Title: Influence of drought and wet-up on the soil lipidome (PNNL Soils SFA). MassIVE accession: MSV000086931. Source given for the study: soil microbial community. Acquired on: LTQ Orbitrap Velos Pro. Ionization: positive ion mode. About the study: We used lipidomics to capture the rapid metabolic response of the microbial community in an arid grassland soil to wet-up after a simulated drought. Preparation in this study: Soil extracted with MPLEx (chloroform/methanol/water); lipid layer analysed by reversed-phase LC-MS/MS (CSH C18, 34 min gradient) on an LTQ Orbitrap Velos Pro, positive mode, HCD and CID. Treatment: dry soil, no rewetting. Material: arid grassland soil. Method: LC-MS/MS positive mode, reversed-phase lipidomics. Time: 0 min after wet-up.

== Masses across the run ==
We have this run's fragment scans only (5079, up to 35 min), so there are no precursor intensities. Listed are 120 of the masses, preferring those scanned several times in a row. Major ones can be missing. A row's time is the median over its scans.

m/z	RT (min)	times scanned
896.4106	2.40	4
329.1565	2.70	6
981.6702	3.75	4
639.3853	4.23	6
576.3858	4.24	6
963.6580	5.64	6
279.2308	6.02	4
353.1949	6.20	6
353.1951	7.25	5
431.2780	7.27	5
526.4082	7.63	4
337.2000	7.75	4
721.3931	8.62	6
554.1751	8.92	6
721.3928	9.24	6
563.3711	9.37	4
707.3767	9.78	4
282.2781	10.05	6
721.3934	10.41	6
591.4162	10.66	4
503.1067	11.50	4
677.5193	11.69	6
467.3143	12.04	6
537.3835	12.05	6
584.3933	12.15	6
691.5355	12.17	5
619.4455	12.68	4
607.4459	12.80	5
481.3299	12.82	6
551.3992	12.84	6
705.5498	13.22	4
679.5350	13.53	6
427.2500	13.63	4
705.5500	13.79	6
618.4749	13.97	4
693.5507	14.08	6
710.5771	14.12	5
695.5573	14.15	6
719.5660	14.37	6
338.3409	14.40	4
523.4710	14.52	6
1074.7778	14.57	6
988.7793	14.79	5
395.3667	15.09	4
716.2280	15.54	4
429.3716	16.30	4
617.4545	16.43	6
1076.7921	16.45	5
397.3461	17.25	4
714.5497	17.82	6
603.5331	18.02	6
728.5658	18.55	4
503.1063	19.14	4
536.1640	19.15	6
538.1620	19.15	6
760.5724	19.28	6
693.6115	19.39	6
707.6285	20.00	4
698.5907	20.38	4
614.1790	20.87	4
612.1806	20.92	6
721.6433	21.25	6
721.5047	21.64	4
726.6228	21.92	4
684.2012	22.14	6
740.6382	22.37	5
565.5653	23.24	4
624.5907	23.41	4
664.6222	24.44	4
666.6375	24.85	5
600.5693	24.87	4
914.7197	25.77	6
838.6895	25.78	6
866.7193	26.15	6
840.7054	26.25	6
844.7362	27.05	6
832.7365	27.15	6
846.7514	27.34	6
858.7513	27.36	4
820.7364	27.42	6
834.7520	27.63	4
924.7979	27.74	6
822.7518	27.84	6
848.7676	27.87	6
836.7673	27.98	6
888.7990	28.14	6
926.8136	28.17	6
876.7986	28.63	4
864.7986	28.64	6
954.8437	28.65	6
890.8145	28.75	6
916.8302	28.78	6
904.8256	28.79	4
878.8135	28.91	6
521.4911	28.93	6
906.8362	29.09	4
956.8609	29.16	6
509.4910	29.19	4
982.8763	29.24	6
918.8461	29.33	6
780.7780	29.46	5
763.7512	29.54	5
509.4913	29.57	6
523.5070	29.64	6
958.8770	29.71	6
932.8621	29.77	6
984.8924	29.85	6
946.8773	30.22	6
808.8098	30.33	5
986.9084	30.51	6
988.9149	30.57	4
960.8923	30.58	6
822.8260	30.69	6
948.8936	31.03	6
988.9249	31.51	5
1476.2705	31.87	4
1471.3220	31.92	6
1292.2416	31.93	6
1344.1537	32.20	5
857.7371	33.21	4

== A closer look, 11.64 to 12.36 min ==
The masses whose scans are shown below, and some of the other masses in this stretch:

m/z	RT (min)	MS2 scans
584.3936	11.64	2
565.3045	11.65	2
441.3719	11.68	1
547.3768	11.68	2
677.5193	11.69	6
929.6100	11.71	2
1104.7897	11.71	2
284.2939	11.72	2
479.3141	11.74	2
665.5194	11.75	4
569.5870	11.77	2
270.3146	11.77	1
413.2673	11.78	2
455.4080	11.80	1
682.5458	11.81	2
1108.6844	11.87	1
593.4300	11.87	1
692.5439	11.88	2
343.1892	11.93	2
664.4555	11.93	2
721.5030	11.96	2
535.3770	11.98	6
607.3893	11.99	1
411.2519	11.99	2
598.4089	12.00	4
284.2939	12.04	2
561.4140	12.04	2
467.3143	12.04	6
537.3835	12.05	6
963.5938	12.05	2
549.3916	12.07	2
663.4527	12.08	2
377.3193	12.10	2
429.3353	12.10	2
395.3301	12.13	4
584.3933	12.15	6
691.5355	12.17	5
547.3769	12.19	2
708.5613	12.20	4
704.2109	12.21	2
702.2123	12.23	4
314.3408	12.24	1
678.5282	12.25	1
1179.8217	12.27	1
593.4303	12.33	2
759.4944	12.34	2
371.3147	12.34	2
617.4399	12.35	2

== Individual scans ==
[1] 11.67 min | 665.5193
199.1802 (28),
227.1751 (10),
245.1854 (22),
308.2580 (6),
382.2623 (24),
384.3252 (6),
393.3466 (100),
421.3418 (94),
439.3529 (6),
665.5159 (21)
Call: Likely formula C37H68N4O6 ([M+H]+, ion C37H69N4O6+). Class: Peptidomimetics.
Peak formulas, by exact mass: 199.1802 = C11H23N2O+ | 227.1751 = C12H23N2O2+ | 245.1854 = C12H25N2O3+ | 308.2580 = C19H34NO2+ | 384.3252 = C26H42NO+ | 393.3466 = C24H45N2O2+ | 421.3418 = C25H45N2O3+ | 439.3529 = C25H47N2O4+ | 665.5159 = precursor

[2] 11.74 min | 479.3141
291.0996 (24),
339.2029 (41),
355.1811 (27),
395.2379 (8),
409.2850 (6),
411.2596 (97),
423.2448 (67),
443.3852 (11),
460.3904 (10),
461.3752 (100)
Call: Ion formula probably C31H43O4+. This scan alone may not settle the call. Some main peaks are unassigned, so the spectrum may be mixed.

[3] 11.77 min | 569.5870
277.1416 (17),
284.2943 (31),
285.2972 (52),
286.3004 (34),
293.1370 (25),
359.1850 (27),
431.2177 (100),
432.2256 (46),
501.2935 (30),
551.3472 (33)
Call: The ion at 285.2972 would be the monomer if this is a proton-bound dimer. No confident formula. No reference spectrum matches.

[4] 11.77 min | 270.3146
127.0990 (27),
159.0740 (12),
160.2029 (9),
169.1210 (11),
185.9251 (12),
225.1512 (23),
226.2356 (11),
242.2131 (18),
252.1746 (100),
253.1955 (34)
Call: Ion formula probably C18H40N+. Some main peaks are unassigned, so the spectrum may be mixed.

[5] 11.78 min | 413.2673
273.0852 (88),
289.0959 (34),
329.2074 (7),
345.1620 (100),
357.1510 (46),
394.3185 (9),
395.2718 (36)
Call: The ion is C26H37O4+. This scan alone may not settle the call. Some main peaks are unassigned, so the spectrum may be mixed.

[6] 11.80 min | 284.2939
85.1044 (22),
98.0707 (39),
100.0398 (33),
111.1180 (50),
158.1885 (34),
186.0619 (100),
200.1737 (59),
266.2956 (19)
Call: The ion is C18H38NO+. Some main peaks are unassigned, so the spectrum may be mixed.

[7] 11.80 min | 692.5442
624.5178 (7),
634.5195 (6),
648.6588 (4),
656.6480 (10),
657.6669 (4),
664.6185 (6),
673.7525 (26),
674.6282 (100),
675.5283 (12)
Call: Reads as inorganic or metal-containing ion.

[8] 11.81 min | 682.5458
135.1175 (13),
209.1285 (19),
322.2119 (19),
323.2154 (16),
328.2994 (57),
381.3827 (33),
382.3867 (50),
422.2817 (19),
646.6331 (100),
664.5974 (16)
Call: Ion formula probably C37H72N5O6+. Another ion of the same compound would help confirm this.

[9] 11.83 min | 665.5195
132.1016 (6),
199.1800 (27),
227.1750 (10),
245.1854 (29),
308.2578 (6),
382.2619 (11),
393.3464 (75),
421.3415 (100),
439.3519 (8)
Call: Likely formula C37H68N4O6 ([M+H]+, ion C37H69N4O6+). Class: Peptidomimetics.
Peak formulas, by exact mass: 132.1016 = C6H14NO2+ | 199.1800 = C11H23N2O+ | 227.1750 = C12H23N2O2+ | 245.1854 = C12H25N2O3+ | 308.2578 = C19H34NO2+ | 393.3464 = C24H45N2O2+ | 421.3415 = C25H45N2O3+ | 439.3519 = C25H47N2O4+

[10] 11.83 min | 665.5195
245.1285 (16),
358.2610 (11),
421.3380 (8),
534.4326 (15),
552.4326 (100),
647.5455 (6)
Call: Ion formula probably C37H69N4O6+. This scan alone may not settle the call.

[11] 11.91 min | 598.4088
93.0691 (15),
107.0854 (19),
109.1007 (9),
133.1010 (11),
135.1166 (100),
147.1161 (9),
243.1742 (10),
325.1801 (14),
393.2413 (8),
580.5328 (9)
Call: Ranked ion formulas (unconfirmed): C36H56NO6+ 0.75. If C36H56NO6+: fragments: 393.2413 C26H33O3+, 325.1801 C21H25O3+, 243.1742 C17H23O+, 147.1161 C11H15+, 135.1166 C10H15+, 133.1010 C10H13+, 109.1007 C8H13+, 107.0854 C8H11+, 93.0691 C7H9+. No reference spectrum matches.

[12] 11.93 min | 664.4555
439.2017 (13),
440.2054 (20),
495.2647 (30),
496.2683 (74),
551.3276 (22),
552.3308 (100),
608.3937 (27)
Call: Ion formula probably C42H64O4P+. What was isolated is the M+1 isotope of that ion.

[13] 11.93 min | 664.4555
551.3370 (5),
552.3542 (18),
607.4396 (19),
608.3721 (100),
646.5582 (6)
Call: Ion formula probably C42H64O4P+. What was isolated is the M+1 isotope of that ion.

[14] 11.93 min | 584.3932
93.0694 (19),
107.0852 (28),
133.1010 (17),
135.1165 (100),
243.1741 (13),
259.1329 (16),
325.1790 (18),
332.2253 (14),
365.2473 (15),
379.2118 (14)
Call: Ranked ion formulas (unconfirmed): C35H54NO6+ 0.74. If C35H54NO6+: assigned product ions: 379.2118 C21H31O6+, 365.2473 C25H33O2+, 325.1790 C21H25O3+, 259.1329 C16H19O3+, 243.1741 C17H23O+, 135.1165 C10H15+, 133.1010 C10H13+, 107.0852 C8H11+, 93.0694 C7H9+. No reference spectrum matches.

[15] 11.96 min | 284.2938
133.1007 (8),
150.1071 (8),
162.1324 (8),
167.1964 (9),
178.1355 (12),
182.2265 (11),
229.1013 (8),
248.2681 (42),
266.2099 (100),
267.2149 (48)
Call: Ion formula probably C18H38NO+. Some main peaks are unassigned, so the spectrum may be mixed.

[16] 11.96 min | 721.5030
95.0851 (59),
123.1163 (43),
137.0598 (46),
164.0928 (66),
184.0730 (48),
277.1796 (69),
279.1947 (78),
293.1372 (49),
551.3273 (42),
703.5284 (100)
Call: Small ions: 164.0928 C7H10N5+, 137.0598 C8H9O2+, 123.1163 C9H15+, 95.0851 C7H11+. No confident formula. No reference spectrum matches.

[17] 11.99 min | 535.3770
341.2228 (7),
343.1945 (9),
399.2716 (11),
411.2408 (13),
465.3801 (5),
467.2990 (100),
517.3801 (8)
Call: Ion formula probably C35H51O4+. This scan alone may not settle the call. Some main peaks are unassigned, so the spectrum may be mixed.

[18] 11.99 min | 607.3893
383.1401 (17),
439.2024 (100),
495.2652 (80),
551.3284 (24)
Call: Likely formula C38H55O4P ([M+H]+, ion C38H56O4P+). Class: Organic phosphoric acids and derivatives.
Peak formulas, by exact mass: 383.1401 = C22H24O4P+ | 439.2024 = C26H32O4P+ | 495.2652 = C30H40O4P+ | 551.3284 = C34H48O4P+ (C4H8 lost)
Possible structures for C38H55O4P [M+H]+ (probability): CC(C)(C)c1ccc(OP(=O)(Oc2ccc(C(C)(C)C)cc2C(C)(C)C)Oc2ccc(C(C)(C)C)cc2C(C)(C)C)cc1 (in silico) (0.16) | (2-tert-butylphenyl) bis(2,4-ditert-butylphenyl) phosphate, CC(C)(C)c1ccc(OP(=O)(Oc2ccccc2C(C)(C)C)Oc2ccc(C(C)(C)C)cc2C(C)(C)C)c(C(C)(C)C)c1 (0.04) | not listed (0.80)

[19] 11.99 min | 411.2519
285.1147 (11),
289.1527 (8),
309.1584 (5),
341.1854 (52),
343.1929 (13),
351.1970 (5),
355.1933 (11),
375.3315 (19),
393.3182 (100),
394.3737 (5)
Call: The ion is C26H35O4+. This scan alone may not settle the call. Some main peaks are unassigned, so the spectrum may be mixed.

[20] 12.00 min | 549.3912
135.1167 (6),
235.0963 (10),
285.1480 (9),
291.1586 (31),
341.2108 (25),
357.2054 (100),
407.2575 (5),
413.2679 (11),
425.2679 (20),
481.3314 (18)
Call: Ion formula probably C36H53O4+. Class: Prenol lipids.
Peak formulas, by exact mass: 135.1167 = C10H15+ | 235.0963 = C13H15O4+ | 285.1480 = C18H21O3+ | 291.1586 = C17H23O4+ | 341.2108 = C22H29O3+ | 357.2054 = C22H29O4+ | 407.2575 = C27H35O3+ | 413.2679 = C26H37O4+ | 425.2679 = C27H37O4+ | 481.3314 = C31H45O4+ (C5H8 lost)

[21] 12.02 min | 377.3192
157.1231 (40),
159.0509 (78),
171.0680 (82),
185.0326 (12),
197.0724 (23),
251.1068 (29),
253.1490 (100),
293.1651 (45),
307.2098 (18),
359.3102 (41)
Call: Ion formula probably C28H41+. This scan alone may not settle the call. Some main peaks are unassigned, so the spectrum may be mixed.

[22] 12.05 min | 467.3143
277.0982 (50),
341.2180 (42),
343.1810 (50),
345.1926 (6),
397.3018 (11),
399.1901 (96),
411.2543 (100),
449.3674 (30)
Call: Ion formula probably C30H43O4+. This scan alone may not settle the call. Some main peaks are unassigned, so the spectrum may be mixed.

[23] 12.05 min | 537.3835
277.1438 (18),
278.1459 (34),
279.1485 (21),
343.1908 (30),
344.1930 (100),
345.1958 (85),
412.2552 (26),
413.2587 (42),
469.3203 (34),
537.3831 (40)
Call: Neutral losses: C5H8 to 469.3203. No confident formula. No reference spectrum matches.

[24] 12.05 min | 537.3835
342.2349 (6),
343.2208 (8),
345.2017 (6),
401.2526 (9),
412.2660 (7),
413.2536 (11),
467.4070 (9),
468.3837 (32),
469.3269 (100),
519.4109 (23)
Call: Ion formula probably C35H51O4+. What was isolated is the M+2 isotope of that ion.

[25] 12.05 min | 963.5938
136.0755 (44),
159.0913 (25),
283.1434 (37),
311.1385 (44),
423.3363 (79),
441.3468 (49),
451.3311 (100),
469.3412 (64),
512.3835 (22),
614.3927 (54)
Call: Small ions: 159.0913 C10H11N2+, 136.0755 C8H10NO+. No confident formula. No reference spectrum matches.

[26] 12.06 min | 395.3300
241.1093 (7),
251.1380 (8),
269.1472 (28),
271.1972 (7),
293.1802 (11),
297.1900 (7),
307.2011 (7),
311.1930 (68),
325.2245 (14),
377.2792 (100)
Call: The ion is C28H43O+. This scan alone may not settle the call. Some main peaks are unassigned, so the spectrum may be mixed.

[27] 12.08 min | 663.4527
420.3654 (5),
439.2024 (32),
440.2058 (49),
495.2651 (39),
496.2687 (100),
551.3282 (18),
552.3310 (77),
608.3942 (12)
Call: The ion is C42H64O4P+.

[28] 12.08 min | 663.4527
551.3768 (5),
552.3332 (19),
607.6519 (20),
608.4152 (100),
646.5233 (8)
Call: The ion is C42H64O4P+. This scan alone may not settle the call.

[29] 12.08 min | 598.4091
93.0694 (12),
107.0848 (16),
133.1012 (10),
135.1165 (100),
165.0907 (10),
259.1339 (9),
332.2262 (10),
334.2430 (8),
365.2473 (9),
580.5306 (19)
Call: Small ions: 135.1165 C10H15+, 133.1012 C10H13+, 107.0848 C8H11+, 93.0694 C7H9+. No confident formula. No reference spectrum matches.

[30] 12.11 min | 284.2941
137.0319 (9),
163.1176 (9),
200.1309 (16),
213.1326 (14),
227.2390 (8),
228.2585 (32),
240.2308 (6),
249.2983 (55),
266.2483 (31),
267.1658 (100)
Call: Ion formula probably C18H38NO+. Some main peaks are unassigned, so the spectrum may be mixed.

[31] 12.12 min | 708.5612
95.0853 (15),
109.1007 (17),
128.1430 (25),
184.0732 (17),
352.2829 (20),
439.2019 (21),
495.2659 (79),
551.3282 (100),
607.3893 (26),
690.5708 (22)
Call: Small ions: 128.1430 C8H18N+, 109.1007 C8H13+, 95.0853 C7H11+. No confident formula. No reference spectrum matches.

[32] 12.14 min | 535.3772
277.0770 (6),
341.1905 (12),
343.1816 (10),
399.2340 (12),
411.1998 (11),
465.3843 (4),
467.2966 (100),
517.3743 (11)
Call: Ion formula probably C35H51O4+. This scan alone may not settle the call. Some main peaks are unassigned, so the spectrum may be mixed.

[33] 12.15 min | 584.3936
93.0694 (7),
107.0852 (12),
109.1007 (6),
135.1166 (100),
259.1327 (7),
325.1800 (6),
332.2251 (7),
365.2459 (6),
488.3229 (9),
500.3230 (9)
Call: Small ions: 135.1166 C10H15+, 109.1007 C8H13+, 107.0852 C8H11+, 93.0694 C7H9+. No confident formula. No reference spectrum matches.

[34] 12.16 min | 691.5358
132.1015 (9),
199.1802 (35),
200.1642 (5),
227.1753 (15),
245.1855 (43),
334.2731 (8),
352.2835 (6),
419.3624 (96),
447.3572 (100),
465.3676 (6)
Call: Ion formula probably C39H71N4O6+.
Peak formulas, by exact mass: 132.1015 = C6H14NO2+ | 199.1802 = C11H23N2O+ | 200.1642 = C11H22NO2+ | 227.1753 = C12H23N2O2+ | 245.1855 = C12H25N2O3+ | 334.2731 = C21H36NO2+ | 352.2835 = C21H38NO3+ | 419.3624 = C26H47N2O2+ | 447.3572 = C27H47N2O3+ | 465.3676 = C27H49N2O4+

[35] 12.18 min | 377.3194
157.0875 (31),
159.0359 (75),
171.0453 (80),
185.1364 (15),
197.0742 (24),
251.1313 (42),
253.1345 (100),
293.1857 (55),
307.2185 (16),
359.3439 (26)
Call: Ion formula probably C28H41+. This scan alone may not settle the call. Some main peaks are unassigned, so the spectrum may be mixed.

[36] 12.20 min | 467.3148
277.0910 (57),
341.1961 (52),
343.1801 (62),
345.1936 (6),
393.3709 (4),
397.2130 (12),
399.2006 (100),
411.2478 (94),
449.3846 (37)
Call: Ion formula probably C30H43O4+. This scan alone may not settle the call. Some main peaks are unassigned, so the spectrum may be mixed.

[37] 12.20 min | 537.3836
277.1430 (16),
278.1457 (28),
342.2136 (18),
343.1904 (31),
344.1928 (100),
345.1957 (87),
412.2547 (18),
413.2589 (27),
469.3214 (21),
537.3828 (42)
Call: Neutral losses: C5H8 to 469.3214. No confident formula. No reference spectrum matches.

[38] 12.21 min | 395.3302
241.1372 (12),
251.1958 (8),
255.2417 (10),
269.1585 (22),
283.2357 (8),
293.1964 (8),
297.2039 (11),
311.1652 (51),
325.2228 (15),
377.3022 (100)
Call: The ion is C28H43O+. This scan alone may not settle the call. Some main peaks are unassigned, so the spectrum may be mixed.

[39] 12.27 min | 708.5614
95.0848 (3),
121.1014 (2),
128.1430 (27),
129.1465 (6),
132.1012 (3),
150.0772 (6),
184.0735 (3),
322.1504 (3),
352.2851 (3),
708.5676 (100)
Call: Small ions: 150.0772 C6H8N5+, 128.1430 C8H18N+, 121.1014 C9H13+, 95.0848 C7H11+. No confident formula. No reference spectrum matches.

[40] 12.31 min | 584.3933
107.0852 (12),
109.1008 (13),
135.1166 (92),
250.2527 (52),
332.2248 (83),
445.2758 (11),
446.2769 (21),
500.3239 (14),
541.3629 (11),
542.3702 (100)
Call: Small ions: 135.1166 C10H15+, 109.1008 C8H13+, 107.0852 C8H11+. No confident formula. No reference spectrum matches.

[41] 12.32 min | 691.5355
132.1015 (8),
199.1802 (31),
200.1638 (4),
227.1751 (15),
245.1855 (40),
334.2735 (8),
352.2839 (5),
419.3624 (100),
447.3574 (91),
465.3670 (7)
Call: Ion formula probably C39H71N4O6+.
Peak formulas, by exact mass: 132.1015 = C6H14NO2+ | 199.1802 = C11H23N2O+ | 200.1638 = C11H22NO2+ | 227.1751 = C12H23N2O2+ | 245.1855 = C12H25N2O3+ | 334.2735 = C21H36NO2+ | 352.2839 = C21H38NO3+ | 419.3624 = C26H47N2O2+ | 447.3574 = C27H47N2O3+ | 465.3670 = C27H49N2O4+

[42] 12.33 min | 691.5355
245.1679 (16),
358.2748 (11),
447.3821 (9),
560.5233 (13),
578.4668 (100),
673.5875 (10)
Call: Reads as inorganic or metal-containing ion. This scan alone may not settle the call.

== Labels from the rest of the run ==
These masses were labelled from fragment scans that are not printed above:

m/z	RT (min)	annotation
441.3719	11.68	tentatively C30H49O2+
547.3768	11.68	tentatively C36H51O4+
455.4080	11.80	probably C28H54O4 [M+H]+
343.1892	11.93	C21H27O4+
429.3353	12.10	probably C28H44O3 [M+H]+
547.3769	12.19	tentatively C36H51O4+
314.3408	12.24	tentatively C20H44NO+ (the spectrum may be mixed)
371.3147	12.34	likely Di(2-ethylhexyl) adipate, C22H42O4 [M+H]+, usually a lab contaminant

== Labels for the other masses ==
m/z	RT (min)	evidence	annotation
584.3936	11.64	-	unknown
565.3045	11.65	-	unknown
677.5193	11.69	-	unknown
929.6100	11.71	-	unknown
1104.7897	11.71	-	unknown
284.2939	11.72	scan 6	probably C18H38NO+ (the spectrum may be mixed)
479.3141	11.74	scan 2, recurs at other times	tentatively C31H43O4+ (the spectrum may be mixed) (perhaps background, or a peak's tail)
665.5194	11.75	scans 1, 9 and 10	probably C37H68N4O6 [M+H]+
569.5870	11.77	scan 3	unknown
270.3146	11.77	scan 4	tentatively C18H40N+ (the spectrum may be mixed)
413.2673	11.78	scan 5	probably C26H37O4+ (the spectrum may be mixed)
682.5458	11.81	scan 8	tentatively C37H72N5O6+
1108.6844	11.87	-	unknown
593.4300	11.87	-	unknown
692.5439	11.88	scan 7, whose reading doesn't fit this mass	unknown
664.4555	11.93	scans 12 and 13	perhaps an isotope peak of C42H64O4P+
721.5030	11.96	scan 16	unknown
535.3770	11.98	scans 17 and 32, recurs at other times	tentatively C35H51O4+ (the spectrum may be mixed) (perhaps background, or a peak's tail)
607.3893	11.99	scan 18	probably C38H55O4P [M+H]+
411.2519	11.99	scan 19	probably C26H35O4+ (the spectrum may be mixed)
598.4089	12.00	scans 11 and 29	unknown
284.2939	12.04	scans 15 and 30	tentatively C18H38NO+ (the spectrum may be mixed)
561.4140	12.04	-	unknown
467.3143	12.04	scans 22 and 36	tentatively C30H43O4+ (the spectrum may be mixed)
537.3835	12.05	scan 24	perhaps an isotope peak of C35H51O4+
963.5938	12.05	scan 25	unknown
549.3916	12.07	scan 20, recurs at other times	tentatively C36H53O4+ (perhaps background, or a peak's tail)
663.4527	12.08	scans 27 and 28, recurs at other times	probably C42H64O4P+ (perhaps background, or a peak's tail)
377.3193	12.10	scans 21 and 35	tentatively C28H41+ (the spectrum may be mixed)
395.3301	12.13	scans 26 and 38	probably C28H43O+ (the spectrum may be mixed)
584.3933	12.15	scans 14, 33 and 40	unknown
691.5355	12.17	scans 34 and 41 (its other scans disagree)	tentatively C39H71N4O6+
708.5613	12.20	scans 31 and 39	unknown
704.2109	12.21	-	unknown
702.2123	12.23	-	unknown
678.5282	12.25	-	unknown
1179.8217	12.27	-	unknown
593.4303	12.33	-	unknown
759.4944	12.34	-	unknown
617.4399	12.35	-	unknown